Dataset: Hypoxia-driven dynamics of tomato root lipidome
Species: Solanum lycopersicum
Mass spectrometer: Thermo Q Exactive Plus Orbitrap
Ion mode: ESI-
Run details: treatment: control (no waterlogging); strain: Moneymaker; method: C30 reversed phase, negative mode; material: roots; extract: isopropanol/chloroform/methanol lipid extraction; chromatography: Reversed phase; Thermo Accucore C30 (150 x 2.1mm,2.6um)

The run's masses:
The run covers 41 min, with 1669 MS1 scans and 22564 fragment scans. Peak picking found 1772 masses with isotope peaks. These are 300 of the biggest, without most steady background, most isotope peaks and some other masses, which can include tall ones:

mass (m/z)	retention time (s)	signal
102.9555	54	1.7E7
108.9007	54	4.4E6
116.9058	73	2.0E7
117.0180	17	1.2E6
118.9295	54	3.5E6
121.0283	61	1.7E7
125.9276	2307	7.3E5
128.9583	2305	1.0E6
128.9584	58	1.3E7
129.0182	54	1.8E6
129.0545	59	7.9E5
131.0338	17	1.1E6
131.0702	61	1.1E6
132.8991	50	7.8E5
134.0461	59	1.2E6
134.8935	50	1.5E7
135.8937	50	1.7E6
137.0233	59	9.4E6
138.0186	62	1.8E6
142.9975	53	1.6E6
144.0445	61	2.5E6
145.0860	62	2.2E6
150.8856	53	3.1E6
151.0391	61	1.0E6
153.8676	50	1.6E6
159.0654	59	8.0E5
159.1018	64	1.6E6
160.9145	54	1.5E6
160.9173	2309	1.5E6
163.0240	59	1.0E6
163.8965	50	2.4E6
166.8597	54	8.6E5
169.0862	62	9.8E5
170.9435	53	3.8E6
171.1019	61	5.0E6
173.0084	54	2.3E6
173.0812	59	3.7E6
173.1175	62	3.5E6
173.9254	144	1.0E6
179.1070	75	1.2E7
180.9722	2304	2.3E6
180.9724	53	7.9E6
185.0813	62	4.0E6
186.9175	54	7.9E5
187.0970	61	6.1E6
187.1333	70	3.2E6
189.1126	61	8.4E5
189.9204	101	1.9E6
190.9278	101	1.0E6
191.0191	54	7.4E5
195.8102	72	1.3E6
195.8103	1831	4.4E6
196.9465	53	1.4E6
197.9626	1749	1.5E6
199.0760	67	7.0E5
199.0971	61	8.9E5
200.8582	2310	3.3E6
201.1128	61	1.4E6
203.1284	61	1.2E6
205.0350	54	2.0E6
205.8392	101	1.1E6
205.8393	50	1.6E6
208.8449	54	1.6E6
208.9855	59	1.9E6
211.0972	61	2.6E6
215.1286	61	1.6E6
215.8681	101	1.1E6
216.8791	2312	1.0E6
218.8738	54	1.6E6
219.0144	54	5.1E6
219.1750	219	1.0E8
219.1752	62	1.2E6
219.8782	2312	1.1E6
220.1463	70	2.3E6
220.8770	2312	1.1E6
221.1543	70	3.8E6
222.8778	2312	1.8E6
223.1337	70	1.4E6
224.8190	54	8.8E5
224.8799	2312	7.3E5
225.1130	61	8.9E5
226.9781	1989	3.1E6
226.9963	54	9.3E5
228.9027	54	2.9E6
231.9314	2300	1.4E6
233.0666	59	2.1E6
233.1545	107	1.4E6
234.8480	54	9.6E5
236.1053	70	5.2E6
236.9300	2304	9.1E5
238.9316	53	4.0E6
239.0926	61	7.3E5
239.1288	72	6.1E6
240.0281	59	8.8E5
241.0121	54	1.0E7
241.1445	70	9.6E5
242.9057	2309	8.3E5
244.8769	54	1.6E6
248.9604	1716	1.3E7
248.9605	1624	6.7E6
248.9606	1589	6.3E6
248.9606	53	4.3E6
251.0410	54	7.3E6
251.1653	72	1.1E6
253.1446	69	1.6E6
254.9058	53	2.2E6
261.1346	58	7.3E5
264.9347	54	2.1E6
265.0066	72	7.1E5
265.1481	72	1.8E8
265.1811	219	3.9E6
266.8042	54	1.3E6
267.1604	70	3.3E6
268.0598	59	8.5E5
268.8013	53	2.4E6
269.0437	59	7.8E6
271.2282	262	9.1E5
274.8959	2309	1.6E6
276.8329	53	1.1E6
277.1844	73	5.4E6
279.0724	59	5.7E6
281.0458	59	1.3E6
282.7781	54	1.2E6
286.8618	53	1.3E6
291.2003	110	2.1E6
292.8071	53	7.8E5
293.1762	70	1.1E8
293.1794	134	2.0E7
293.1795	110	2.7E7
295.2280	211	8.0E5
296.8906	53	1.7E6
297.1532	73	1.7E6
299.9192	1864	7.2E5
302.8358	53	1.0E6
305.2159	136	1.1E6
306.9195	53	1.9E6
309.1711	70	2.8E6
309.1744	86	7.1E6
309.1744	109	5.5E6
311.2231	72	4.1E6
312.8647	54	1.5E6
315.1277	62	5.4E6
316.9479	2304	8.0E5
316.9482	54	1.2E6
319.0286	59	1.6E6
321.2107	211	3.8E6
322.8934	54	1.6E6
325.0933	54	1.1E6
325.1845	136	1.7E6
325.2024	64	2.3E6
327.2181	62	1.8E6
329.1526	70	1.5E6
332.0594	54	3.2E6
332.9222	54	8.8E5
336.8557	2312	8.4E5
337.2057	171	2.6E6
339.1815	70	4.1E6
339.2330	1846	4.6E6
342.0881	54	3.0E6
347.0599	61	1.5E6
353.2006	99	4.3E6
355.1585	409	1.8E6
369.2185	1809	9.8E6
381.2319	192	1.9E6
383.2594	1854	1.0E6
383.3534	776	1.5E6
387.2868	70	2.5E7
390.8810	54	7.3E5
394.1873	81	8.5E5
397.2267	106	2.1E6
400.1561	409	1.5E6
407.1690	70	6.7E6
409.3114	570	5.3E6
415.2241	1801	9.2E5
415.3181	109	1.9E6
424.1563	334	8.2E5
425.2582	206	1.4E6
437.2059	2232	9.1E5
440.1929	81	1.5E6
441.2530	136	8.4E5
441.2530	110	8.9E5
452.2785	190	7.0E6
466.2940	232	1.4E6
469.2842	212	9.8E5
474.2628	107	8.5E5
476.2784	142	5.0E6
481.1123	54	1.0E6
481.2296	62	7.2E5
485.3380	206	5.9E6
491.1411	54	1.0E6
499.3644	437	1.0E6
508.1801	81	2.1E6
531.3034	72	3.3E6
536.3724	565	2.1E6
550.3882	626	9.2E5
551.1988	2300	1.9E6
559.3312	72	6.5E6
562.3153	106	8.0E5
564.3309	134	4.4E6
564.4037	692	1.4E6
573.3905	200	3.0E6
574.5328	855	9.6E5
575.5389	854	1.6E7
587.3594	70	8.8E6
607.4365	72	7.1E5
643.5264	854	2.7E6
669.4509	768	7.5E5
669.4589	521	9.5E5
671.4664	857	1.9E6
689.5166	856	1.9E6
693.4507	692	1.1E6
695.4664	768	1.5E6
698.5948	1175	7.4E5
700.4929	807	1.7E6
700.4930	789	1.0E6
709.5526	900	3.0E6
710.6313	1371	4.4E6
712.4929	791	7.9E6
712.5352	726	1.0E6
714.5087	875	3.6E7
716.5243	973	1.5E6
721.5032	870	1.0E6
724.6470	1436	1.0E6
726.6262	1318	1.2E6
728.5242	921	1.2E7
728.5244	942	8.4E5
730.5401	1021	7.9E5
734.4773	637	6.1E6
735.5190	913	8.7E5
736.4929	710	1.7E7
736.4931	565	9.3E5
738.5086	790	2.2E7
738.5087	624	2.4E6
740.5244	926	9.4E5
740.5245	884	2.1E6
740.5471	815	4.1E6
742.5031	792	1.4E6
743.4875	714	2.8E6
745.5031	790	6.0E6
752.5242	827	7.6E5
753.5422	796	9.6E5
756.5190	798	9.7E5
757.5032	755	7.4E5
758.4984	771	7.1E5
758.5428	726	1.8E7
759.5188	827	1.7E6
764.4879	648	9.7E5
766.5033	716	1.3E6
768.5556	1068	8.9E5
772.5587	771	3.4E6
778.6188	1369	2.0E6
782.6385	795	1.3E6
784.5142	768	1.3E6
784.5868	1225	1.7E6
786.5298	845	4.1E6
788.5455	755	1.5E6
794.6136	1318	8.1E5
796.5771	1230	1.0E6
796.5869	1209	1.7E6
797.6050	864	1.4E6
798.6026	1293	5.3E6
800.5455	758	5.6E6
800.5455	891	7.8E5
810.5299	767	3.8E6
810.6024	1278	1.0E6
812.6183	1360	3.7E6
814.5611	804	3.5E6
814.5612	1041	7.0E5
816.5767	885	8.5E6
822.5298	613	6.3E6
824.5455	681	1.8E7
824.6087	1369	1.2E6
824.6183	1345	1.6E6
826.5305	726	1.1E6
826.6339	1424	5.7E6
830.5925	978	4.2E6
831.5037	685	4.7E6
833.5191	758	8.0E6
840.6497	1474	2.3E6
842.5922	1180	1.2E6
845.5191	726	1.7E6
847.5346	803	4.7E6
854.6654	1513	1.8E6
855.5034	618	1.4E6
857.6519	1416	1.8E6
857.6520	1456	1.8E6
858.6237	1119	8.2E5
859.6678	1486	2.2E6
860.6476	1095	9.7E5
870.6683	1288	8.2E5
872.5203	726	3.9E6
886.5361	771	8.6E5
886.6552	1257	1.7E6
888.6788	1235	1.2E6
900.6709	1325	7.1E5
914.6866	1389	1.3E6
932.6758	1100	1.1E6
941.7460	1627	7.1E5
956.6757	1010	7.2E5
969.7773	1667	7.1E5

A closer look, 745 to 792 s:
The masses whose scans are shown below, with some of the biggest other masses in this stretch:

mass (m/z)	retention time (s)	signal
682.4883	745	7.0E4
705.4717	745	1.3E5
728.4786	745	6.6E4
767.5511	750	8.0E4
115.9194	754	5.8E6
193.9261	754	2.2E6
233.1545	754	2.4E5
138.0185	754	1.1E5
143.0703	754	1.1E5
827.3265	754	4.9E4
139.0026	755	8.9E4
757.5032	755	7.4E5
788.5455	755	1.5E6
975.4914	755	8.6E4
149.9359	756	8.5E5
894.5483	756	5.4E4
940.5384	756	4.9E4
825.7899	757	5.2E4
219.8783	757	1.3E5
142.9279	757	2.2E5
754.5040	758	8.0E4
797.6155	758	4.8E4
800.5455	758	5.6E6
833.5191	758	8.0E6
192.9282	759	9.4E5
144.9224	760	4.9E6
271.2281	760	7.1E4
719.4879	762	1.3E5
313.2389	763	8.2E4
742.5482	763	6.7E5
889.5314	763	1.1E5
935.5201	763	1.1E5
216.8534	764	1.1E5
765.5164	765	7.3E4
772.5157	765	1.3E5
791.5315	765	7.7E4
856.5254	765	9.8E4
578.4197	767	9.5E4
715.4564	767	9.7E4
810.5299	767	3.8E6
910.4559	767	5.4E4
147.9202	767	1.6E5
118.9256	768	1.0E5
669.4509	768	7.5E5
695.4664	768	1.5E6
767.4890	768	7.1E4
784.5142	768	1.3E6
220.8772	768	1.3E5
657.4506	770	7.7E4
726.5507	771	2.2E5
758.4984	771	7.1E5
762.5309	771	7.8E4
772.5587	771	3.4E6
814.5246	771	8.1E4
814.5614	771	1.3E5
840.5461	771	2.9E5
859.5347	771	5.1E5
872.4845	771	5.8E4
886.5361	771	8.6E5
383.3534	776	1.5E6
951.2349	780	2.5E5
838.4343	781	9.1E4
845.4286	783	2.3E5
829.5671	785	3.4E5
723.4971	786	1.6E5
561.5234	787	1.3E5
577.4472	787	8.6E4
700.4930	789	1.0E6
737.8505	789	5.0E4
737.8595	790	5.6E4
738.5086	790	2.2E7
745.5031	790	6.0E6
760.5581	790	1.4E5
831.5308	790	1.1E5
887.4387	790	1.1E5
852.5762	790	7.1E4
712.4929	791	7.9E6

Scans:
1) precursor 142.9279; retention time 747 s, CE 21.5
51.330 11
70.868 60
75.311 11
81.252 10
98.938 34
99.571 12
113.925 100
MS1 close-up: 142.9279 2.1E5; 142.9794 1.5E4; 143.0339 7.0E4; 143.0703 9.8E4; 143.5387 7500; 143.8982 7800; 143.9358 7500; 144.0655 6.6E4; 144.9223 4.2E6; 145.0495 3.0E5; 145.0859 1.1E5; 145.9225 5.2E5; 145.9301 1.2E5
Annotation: Likely inorganic or metal-containing ion. A better scan would help confirm this. Estimated probability 0.78.

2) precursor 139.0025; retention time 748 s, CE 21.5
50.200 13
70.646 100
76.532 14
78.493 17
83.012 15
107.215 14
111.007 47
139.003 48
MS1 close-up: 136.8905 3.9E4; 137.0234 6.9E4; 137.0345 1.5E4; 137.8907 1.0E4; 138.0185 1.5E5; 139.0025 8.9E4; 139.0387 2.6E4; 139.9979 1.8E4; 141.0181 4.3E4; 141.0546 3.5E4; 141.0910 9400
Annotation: Likely inorganic or metal-containing ion. A better scan would help confirm this. Estimated probability 0.78.

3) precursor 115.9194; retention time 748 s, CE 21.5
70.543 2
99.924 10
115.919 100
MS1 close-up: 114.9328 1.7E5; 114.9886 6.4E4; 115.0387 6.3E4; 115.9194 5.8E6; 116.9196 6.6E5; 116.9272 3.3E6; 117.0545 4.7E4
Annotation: Likely inorganic or metal-containing ion. A better scan would help confirm this. Estimated probability 0.78.

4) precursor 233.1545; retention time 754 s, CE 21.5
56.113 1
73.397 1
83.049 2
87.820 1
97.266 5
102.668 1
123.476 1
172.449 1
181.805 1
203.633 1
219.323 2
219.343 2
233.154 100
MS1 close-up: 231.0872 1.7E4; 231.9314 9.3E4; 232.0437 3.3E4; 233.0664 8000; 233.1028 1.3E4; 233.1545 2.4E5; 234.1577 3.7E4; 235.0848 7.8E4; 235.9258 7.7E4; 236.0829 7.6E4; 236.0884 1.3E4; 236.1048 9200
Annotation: Ion formula probably C15H21O2-. A better scan would help confirm this.

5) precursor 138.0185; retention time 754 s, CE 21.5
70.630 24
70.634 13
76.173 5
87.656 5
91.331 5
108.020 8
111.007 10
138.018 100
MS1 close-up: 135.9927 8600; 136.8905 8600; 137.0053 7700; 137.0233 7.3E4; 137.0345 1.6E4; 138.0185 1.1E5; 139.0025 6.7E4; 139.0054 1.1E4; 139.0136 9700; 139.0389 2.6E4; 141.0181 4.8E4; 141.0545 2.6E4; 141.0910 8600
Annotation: Likely inorganic or metal-containing ion. A better scan would help confirm this. Estimated probability 0.78.

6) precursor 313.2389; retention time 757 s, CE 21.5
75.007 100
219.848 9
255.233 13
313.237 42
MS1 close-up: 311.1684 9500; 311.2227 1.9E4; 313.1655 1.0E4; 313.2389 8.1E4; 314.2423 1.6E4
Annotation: Composition C18H33O4-; not identified further. Possibly formed in the source.

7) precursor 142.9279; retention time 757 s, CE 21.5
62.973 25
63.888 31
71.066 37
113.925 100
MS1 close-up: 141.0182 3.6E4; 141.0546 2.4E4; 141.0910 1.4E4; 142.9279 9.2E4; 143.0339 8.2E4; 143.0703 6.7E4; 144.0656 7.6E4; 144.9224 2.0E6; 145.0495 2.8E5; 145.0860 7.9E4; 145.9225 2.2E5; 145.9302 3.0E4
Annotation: Likely inorganic or metal-containing ion. Estimated probability 0.65. The spectrum may be mixed.

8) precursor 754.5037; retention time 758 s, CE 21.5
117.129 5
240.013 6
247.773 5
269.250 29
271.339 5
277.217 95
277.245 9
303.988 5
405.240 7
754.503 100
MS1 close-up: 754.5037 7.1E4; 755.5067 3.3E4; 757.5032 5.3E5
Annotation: Ion formula probably C41H73NO9P-. Estimated probability 0.51.
Peak formulas, by exact mass:
  754.503 C41H73NO9P- precursor
  277.217 C18H29O2-
  117.129 C7H17O-

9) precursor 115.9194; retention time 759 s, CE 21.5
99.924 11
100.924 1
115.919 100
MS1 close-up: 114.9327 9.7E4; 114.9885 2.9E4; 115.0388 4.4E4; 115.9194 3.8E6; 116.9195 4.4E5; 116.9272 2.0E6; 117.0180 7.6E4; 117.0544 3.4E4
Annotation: Likely inorganic or metal-containing ion. A better scan would help confirm this. Estimated probability 0.78.

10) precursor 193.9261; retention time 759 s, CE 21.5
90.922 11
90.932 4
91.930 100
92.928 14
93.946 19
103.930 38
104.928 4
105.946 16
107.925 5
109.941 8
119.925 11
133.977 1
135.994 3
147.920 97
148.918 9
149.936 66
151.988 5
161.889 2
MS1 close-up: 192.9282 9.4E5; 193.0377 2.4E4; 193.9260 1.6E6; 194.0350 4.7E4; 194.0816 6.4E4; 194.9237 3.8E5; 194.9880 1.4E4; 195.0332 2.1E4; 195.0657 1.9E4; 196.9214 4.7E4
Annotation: Likely inorganic or metal-containing ion. Estimated probability 0.80.

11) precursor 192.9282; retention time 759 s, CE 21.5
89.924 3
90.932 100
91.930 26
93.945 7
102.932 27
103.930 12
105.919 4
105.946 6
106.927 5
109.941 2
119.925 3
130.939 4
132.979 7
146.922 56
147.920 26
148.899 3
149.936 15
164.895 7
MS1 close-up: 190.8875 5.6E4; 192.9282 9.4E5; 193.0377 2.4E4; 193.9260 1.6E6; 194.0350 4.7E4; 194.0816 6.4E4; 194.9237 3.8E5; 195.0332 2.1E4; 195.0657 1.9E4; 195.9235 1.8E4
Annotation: Likely inorganic or metal-containing ion. Estimated probability 0.80.

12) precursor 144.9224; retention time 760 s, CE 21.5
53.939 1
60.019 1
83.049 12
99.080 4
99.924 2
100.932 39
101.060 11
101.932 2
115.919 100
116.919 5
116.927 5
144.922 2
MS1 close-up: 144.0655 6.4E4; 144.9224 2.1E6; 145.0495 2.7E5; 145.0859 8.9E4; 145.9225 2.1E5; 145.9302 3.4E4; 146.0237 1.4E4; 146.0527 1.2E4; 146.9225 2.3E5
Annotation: Likely inorganic or metal-containing ion. Estimated probability 0.80.

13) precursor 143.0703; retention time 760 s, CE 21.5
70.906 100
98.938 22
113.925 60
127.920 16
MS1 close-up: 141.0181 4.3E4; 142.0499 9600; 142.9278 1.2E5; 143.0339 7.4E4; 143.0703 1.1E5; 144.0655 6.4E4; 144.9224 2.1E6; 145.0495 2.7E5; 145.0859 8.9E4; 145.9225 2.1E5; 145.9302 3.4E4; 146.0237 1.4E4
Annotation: Likely inorganic or metal-containing ion. A better scan would help confirm this. Estimated probability 0.78. The spectrum may be mixed.

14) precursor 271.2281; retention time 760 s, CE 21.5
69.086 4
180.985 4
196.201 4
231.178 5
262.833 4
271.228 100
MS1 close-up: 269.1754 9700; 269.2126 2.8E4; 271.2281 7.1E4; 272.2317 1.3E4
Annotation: Ion formula probably C16H31O3-.

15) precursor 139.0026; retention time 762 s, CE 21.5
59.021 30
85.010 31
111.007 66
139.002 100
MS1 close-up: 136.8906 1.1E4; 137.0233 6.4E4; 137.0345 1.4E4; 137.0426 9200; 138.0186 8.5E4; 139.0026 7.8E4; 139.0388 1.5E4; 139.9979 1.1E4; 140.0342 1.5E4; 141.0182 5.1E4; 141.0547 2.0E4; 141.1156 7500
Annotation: Likely inorganic or metal-containing ion. A better scan would help confirm this. Estimated probability 0.78.

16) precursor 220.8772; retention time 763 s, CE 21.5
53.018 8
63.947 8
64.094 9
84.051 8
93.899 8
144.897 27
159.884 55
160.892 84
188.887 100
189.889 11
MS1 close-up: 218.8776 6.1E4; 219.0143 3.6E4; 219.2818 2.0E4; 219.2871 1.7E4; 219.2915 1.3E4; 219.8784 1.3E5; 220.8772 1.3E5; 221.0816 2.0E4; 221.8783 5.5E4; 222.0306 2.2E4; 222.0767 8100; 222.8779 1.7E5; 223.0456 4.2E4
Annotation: Likely inorganic or metal-containing ion. Estimated probability 0.80.

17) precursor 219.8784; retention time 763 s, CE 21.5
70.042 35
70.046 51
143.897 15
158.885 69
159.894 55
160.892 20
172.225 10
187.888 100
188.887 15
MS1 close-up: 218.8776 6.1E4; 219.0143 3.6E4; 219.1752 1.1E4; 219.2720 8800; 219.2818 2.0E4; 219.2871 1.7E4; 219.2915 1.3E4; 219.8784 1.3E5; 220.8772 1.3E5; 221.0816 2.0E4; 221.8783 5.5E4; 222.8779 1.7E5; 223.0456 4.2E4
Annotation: Likely inorganic or metal-containing ion. Estimated probability 0.80.

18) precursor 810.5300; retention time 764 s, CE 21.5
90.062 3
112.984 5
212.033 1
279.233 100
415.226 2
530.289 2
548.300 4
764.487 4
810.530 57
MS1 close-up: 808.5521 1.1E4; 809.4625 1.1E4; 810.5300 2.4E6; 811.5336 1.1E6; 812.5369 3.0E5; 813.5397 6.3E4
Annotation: Likely the lipid PS 38:4 (C44H78NO10P, [M-H]-). Estimated probability 0.86.
Peak formulas, by exact mass:
  810.530 C44H77NO10P- precursor
  548.300 C26H47NO9P-
  279.233 C18H31O2-

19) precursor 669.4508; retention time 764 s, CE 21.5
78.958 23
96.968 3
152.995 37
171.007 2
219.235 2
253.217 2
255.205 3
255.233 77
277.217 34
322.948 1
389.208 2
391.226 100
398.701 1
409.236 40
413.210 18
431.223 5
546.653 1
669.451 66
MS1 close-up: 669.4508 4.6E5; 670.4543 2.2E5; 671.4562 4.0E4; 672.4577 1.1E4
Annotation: [M-H]- of PA 16:0_18:3, C37H67O8P (rule-based lipid annotation).
Peak formulas, by exact mass:
  669.451 C37H66O8P- precursor
  413.210 C21H34O6P-
  409.236 C19H38O7P-
  391.226 C19H36O6P-
  277.217 C18H29O2-
  255.233 C16H31O2-

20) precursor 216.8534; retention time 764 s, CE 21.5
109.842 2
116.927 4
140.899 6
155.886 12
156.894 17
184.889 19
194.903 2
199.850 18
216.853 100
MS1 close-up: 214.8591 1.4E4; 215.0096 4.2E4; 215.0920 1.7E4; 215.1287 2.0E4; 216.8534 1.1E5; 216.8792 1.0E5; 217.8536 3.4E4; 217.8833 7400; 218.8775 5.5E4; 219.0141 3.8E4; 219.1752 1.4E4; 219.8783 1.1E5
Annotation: Likely inorganic or metal-containing ion. Estimated probability 0.80.

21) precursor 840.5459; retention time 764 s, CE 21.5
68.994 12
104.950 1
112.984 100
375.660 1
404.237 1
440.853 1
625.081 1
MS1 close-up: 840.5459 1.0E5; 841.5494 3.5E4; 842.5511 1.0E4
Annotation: Ion formula probably C43H77F3NO11-. This ion alone may not settle the call.

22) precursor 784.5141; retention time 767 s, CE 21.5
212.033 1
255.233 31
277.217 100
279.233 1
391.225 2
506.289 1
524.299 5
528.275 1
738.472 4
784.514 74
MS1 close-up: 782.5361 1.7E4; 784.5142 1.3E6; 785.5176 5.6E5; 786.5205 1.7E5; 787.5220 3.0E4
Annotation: Likely the lipid PS 36:3 (C42H76NO10P, [M-H]-). Estimated probability 0.85.
Peak formulas, by exact mass:
  784.514 C42H75NO10P- precursor
  738.472 C40H69NO9P- (loss of C2H6O)
  524.299 C24H47NO9P-
  277.217 C18H29O2-
  255.233 C16H31O2-

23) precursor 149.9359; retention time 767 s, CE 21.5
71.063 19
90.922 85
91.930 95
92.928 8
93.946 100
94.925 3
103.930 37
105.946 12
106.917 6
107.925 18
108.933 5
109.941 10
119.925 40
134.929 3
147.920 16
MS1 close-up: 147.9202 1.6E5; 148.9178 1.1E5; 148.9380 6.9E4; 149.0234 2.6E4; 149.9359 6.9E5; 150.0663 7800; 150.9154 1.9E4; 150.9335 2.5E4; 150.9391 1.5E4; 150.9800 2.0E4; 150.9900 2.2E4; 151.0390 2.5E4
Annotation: Likely inorganic or metal-containing ion. Estimated probability 0.80.

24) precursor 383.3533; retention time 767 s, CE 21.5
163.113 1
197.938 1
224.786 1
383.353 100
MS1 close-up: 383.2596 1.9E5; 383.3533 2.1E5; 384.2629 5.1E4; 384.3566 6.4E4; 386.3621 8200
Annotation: Composition C24H47O3-; not identified further. A better scan would help confirm this.

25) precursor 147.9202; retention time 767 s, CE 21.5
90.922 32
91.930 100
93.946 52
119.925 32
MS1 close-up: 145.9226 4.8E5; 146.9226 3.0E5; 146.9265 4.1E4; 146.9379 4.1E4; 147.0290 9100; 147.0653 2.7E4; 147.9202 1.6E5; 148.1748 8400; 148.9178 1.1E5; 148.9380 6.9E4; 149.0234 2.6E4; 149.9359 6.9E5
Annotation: Likely inorganic or metal-containing ion. Estimated probability 0.80.

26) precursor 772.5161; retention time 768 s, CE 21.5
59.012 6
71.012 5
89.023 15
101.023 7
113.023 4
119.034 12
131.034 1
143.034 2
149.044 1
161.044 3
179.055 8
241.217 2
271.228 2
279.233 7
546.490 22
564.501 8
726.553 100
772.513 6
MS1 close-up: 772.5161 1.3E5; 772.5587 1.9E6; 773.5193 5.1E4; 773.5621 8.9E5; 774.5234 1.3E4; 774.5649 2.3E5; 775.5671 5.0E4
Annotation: Composition C41H75NO10P-; not identified further. A better scan would help confirm this. Some main peaks are unassigned, so the spectrum may be mixed. The spectrum may be mixed.

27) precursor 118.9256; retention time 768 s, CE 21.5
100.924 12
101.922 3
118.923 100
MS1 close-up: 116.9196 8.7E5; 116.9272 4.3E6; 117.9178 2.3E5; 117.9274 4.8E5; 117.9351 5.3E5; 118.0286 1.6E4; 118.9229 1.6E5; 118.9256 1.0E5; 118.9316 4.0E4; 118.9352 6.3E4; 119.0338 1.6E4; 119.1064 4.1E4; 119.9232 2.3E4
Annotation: Likely inorganic or metal-containing ion. A better scan would help confirm this. Estimated probability 0.78. The spectrum may be mixed.

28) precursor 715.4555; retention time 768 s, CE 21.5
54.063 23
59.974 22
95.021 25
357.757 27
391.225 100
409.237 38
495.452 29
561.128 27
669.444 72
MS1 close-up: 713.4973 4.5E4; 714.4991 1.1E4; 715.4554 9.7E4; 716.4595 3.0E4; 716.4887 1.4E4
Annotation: Appears at about the same time as scan 19, and together they fit one molecule, C37H67O8P, as [M-H]- there and [M+HCOO]- here. So this ion is probably C38H68O10P-.

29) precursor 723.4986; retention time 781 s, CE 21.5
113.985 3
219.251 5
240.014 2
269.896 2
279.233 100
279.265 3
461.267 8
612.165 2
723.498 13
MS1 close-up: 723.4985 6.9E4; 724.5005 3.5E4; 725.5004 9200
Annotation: Likely formula C41H73O8P ([M-H]-, ion C41H72O8P-). Estimated probability 0.71.
Peak formulas, by exact mass:
  723.498 C41H72O8P- precursor
  461.267 C23H42O7P-
  279.233 C18H31O2-

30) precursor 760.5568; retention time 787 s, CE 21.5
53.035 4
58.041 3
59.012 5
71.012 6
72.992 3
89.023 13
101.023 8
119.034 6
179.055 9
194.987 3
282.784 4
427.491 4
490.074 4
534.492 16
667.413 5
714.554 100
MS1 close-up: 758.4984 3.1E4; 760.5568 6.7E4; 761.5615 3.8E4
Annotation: Ion formula probably C41H78NO11-. A better scan would help confirm this. Estimated probability 0.90.
Peak formulas, by exact mass:
  714.554 C40H76NO9- (loss of CH2O2)

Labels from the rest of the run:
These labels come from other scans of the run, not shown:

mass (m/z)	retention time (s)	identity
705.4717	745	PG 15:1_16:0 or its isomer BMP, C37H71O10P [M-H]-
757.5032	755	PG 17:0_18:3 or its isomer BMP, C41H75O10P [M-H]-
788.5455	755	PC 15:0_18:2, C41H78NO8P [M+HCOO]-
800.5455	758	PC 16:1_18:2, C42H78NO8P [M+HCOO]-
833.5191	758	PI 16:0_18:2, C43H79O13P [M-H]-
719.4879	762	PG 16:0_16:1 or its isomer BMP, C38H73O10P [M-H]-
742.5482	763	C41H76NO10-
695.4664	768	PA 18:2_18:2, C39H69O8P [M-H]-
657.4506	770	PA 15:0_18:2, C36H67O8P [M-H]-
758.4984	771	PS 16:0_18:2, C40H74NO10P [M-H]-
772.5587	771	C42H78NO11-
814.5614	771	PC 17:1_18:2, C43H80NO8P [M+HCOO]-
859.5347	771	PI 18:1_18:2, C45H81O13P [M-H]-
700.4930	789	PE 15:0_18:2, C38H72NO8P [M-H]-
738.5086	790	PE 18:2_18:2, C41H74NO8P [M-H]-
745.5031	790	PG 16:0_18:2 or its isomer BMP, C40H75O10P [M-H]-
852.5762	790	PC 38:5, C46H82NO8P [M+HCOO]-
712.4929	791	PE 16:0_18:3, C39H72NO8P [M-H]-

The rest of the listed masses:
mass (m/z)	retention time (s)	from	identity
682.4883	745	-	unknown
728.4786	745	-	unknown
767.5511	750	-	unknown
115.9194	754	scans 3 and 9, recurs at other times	probably an inorganic or metal-containing ion (perhaps background, or a peak's tail)
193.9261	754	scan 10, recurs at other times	probably an inorganic or metal-containing ion (perhaps background, or a peak's tail)
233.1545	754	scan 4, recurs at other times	tentatively C15H21O2- (perhaps background, or a peak's tail)
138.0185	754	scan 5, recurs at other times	probably an inorganic or metal-containing ion (perhaps background, or a peak's tail)
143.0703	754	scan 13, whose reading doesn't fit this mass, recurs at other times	unknown (perhaps background, or a peak's tail)
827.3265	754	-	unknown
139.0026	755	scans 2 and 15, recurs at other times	probably an inorganic or metal-containing ion (perhaps background, or a peak's tail)
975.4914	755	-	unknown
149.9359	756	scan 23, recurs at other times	probably an inorganic or metal-containing ion (perhaps background, or a peak's tail)
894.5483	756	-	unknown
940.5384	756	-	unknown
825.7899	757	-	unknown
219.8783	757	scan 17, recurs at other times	probably an inorganic or metal-containing ion (perhaps background, or a peak's tail)
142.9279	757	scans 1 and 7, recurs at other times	probably an inorganic or metal-containing ion (perhaps background, or a peak's tail)
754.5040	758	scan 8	tentatively C41H73NO9P-
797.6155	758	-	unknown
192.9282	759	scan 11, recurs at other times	probably an inorganic or metal-containing ion (perhaps background, or a peak's tail)
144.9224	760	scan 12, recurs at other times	probably an inorganic or metal-containing ion (perhaps background, or a peak's tail)
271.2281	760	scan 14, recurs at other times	tentatively C16H31O3- (perhaps background, or a peak's tail)
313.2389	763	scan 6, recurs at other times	probably C18H33O4- (perhaps background, or a peak's tail)
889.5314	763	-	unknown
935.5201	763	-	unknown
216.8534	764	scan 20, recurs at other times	probably an inorganic or metal-containing ion (perhaps background, or a peak's tail)
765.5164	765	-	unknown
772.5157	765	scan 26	probably C41H75NO10P- (the spectrum may be mixed)
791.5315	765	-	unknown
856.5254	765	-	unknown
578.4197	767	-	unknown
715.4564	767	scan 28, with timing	probably [M+HCOO]- of the molecule that gives 669.4509 (PA 16:0_18:3)
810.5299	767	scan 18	likely PS 38:4, C44H78NO10P [M-H]-
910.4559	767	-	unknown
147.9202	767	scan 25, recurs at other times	probably an inorganic or metal-containing ion (perhaps background, or a peak's tail)
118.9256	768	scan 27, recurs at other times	probably an inorganic or metal-containing ion (perhaps background, or a peak's tail)
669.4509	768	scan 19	PA 16:0_18:3, C37H67O8P [M-H]-
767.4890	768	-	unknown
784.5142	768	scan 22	likely PS 36:3, C42H76NO10P [M-H]-
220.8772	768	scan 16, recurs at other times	probably an inorganic or metal-containing ion (perhaps background, or a peak's tail)
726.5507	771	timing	probably [M-H]- of the molecule that gives 772.5587 (C41H77NO9)
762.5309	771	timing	probably [M+Cl]- of the molecule that gives 772.5587 (C41H77NO9)
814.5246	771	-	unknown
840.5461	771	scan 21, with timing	tentatively C43H77F3NO11-, though it may just be [M+HCOO+HCOONa]- of the molecule that gives 772.5587 (C41H77NO9)
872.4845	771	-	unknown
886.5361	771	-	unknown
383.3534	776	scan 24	probably C24H47O3-
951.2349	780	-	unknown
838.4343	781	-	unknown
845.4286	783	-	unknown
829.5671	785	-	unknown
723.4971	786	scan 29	probably C41H73O8P [M-H]-
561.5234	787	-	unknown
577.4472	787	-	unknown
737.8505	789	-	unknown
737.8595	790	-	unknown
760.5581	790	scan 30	tentatively C41H78NO11-
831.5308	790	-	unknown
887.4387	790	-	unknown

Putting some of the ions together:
- At 768 s, 2 masses probably come from one molecule, PA 16:0_18:3 (C37H67O8P): 669.4509 [M-H]- and 715.4564 [M+HCOO]-.
- At 771 s, 3 masses probably come from one molecule, C41H77NO9: 772.5587 [M+HCOO]-, 726.5507 [M-H]- and 762.5309 [M+Cl]-.